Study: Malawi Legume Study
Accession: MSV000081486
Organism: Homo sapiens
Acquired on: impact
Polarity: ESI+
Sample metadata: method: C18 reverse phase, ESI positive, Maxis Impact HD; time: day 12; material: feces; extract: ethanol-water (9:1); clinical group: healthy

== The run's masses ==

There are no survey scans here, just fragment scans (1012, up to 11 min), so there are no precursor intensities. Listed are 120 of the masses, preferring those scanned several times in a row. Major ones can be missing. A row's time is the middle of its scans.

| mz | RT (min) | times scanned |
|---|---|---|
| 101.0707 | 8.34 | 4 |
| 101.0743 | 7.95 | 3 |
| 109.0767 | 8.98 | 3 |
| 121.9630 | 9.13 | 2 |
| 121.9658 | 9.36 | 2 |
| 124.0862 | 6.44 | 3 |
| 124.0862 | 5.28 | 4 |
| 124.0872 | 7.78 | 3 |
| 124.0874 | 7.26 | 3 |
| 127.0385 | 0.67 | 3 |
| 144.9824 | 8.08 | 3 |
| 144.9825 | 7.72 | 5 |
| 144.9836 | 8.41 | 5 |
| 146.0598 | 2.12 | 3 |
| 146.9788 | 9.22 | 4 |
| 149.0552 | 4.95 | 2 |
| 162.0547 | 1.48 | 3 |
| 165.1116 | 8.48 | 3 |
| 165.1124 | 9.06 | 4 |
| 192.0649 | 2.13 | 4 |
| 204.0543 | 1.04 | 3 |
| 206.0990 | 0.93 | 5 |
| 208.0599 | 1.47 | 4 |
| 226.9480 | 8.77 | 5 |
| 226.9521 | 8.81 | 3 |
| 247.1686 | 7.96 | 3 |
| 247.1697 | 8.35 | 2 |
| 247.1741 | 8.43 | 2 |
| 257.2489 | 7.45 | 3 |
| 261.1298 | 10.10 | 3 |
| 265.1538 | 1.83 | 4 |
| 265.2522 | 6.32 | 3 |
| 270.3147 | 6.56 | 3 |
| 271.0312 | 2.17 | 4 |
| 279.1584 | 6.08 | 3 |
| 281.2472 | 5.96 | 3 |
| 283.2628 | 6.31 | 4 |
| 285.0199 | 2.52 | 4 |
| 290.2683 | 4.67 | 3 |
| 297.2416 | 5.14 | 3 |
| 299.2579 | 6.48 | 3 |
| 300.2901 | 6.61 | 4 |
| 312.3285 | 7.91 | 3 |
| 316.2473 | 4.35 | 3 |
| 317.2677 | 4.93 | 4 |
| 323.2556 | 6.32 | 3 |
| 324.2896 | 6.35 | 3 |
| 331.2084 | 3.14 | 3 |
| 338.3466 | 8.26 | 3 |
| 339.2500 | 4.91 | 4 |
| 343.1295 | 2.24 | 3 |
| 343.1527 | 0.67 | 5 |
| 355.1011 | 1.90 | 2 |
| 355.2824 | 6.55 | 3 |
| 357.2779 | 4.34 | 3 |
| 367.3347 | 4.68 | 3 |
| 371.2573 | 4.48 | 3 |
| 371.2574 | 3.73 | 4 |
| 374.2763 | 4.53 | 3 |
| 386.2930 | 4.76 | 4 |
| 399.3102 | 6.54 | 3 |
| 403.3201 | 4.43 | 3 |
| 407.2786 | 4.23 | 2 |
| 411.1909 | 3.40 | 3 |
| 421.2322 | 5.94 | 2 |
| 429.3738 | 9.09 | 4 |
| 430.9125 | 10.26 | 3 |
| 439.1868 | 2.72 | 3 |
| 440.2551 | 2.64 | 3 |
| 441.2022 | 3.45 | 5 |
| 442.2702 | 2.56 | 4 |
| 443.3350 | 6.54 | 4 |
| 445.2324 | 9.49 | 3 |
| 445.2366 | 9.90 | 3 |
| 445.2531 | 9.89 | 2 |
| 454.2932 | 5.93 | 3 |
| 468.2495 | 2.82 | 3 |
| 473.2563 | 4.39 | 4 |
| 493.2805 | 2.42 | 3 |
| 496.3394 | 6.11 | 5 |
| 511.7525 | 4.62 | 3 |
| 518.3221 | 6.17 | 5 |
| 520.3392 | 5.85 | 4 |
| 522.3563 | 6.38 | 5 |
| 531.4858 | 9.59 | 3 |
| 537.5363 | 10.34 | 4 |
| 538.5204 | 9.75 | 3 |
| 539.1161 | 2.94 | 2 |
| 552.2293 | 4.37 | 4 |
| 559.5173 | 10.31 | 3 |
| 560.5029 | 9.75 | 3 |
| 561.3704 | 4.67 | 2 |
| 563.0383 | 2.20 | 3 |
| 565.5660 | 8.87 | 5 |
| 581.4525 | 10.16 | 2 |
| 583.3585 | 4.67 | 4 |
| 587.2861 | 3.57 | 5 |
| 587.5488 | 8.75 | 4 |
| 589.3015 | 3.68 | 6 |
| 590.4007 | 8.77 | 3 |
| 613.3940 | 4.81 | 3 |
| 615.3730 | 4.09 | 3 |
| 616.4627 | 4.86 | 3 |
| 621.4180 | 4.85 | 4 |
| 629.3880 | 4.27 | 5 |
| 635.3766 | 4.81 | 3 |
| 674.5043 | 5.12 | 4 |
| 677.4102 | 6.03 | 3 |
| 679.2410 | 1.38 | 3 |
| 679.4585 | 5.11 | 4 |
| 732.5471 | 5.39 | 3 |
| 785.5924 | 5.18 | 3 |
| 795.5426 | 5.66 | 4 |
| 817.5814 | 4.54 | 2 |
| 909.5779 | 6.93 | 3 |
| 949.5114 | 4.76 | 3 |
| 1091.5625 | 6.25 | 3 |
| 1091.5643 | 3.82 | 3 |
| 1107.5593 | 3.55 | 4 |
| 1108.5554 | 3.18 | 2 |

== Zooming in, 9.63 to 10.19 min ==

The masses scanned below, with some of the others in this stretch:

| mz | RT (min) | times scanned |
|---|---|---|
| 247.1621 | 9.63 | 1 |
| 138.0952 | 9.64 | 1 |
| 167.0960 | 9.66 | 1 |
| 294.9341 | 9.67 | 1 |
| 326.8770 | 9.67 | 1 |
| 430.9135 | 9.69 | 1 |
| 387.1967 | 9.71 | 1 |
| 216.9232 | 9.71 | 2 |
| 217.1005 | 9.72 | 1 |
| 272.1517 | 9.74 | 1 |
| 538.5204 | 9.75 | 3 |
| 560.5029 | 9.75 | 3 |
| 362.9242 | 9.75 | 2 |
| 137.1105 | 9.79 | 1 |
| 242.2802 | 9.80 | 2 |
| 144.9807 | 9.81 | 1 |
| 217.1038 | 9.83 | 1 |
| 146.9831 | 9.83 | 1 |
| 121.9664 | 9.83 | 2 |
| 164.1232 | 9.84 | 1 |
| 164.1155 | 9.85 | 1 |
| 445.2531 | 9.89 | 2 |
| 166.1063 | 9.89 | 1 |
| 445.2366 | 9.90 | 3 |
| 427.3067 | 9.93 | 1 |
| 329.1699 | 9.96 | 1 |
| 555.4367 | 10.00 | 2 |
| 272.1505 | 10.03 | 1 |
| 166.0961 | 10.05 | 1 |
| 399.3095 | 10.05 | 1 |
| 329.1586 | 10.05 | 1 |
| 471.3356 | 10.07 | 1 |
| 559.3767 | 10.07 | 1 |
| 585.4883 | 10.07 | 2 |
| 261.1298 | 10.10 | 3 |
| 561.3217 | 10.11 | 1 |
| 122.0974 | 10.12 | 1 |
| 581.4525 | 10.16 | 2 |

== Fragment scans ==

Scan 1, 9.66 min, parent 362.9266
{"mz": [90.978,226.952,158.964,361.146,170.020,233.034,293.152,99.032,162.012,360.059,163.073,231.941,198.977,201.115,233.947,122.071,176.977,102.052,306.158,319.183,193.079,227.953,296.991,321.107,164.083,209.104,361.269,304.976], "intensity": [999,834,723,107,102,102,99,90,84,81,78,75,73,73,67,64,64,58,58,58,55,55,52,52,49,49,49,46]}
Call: Likely salt cluster ion.

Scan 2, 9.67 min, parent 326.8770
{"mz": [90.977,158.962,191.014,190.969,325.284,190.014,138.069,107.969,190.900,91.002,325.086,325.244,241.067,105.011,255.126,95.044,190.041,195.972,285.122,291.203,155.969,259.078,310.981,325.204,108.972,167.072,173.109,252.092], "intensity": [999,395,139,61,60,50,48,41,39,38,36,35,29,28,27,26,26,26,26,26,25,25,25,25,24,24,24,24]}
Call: Reads as salt cluster ion (C2H4O4Cl2F3Na3K+).

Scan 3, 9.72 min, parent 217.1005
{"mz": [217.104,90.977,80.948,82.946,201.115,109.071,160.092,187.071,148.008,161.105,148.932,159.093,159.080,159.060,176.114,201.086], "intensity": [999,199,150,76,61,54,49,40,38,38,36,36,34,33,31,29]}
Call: Likely inorganic or metal-containing ion. This scan alone may not settle the call.

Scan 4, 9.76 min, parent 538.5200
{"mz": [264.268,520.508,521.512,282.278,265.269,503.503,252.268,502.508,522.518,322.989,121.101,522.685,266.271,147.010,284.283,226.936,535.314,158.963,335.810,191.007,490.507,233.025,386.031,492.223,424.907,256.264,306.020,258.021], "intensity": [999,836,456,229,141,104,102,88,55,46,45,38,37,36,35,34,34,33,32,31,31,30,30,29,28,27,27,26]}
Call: Fragments are those of a ceramide. Mass fits Cer 18:1;O2/16:0, C34H67NO3, as [M+H]+.
Annotated peaks:
520.508: C34H66NO2+ (H2O lost)
282.278: C18H36NO+
264.268: C18H34N+
252.268: C17H34N+
121.101: C9H13+

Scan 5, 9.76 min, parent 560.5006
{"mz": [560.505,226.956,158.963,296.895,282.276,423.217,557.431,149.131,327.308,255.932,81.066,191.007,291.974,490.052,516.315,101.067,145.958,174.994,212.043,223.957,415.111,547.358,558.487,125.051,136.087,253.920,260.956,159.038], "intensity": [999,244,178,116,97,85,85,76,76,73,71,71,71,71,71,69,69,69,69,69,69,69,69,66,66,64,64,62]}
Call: Appears at about the same time as scan 4, and the two masses fit one molecule, C34H67NO3, as [M+H]+ there and [M+Na]+ here. From this scan alone: Best ion formula, uncertain: C36H66NO3+. This scan alone may not settle the call.

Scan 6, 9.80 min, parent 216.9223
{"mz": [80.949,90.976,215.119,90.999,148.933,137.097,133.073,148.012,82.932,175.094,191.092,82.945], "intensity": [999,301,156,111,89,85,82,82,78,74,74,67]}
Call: Reads as salt cluster ion (C2H2O4ClNa4+).

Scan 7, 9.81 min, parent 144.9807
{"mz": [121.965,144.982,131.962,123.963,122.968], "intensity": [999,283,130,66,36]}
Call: Likely inorganic or metal-containing ion.

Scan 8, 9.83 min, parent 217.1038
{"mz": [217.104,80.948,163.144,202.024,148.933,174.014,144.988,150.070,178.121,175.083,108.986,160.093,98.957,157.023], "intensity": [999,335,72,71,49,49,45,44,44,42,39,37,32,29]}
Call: Likely inorganic or metal-containing ion. This scan alone may not settle the call.

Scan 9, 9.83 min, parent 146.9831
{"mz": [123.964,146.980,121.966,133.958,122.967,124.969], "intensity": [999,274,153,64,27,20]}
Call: Likely inorganic or metal-containing ion.

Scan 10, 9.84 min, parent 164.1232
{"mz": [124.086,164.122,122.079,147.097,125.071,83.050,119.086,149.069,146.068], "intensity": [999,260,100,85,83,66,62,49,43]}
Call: Not annotated.

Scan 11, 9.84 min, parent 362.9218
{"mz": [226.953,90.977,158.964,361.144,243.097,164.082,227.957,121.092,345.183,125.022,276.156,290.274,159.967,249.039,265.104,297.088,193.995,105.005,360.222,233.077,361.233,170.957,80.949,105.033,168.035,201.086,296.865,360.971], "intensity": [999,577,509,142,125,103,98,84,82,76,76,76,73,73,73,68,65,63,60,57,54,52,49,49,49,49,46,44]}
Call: Likely inorganic or metal-containing ion.

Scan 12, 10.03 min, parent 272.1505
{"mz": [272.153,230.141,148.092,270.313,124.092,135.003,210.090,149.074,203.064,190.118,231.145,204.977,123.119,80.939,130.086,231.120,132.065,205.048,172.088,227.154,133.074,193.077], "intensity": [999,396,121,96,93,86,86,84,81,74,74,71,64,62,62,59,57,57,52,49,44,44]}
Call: Mass differences fit C2H2O to 230.141. Low-mass fragments fit 132.065 C5H10NO3+.

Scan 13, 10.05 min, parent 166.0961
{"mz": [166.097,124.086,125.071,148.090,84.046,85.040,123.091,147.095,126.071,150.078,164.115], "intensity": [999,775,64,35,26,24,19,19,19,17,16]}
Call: Likely formula C8H11N3O ([M+H]+, ion C8H12N3O+).
Annotated peaks:
166.097: C8H12N3O+ precursor
125.071: C6H9N2O+ (C2H3N lost)
124.086: C6H10N3+ (C2H2O lost)
Chance of each structure for C8H11N3O [M+H]+:
CC(=O)Nc1ccc(C)c(N)n1 (in silico) (8%)
CC(=O)Nc1cc(C)cc(N)n1 (in silico) (4%)
CC(=O)Nc1nc(N)ccc1C (in silico) (3%)
something else (85%)

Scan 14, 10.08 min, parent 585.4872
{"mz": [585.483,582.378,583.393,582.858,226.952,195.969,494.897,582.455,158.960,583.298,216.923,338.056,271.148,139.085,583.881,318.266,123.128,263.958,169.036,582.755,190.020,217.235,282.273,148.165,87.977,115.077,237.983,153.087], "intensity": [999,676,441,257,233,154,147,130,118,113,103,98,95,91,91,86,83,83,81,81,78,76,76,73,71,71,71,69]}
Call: Best ion formula, uncertain: C36H66NaO4+. This scan alone may not settle the call. Much of the strong signal is not assigned to this ion.

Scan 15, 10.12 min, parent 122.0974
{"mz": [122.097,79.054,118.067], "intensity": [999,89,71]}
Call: Best ion formula, uncertain: C8H12N+. This scan alone may not settle the call.
Annotated peaks:
122.097: C8H12N+ precursor
79.054: C6H7+ (C2H5N lost)

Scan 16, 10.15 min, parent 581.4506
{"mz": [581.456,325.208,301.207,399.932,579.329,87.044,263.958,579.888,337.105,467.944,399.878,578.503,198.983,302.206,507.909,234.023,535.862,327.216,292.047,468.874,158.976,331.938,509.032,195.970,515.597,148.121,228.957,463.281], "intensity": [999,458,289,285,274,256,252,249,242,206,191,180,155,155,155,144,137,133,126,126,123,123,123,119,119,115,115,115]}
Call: Best ion formula, uncertain: C36H62NaO4+. This scan alone may not settle the call. Much of the strong signal is not assigned to this ion.

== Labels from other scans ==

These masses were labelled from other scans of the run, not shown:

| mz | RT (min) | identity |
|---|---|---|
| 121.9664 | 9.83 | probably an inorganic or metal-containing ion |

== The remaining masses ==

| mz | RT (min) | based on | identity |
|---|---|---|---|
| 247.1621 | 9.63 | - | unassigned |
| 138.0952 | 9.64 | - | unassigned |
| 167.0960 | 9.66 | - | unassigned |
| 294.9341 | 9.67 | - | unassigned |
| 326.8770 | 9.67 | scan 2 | probably a salt cluster ion |
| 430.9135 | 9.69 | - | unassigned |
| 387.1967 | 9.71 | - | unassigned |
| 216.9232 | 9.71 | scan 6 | probably a salt cluster ion |
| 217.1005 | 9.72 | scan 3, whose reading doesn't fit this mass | unassigned |
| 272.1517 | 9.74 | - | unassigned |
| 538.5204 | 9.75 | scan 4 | Cer 18:1;O2/16:0, C34H67NO3 [M+H]+ |
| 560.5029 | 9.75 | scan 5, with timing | tentatively C36H66NO3+, though it may just be [M+Na]+ of the molecule that gives 538.5204 (Cer 18:1;O2/16:0) |
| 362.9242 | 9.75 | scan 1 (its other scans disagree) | probably a salt cluster ion |
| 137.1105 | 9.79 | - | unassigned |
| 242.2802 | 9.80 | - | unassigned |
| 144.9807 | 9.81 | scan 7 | probably an inorganic or metal-containing ion |
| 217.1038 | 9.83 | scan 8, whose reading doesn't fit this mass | unassigned |
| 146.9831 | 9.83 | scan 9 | probably an inorganic or metal-containing ion |
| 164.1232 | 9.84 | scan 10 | unassigned |
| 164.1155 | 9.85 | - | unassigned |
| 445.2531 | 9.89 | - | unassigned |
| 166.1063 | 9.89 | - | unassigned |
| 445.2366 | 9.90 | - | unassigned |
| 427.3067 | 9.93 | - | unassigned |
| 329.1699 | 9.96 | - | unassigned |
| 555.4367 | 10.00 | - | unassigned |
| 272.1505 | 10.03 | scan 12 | unassigned |
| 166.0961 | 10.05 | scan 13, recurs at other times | probably C8H11N3O [M+H]+ (perhaps background, or a peak's tail) |
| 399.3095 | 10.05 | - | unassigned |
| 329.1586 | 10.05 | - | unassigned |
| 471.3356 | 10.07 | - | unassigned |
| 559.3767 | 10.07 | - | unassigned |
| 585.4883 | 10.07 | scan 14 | tentatively C36H66NaO4+ (the spectrum may be mixed) |
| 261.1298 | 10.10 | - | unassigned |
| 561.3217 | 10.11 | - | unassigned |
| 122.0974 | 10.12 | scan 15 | tentatively C8H12N+ |
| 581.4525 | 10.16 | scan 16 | tentatively C36H62NaO4+ (the spectrum may be mixed) |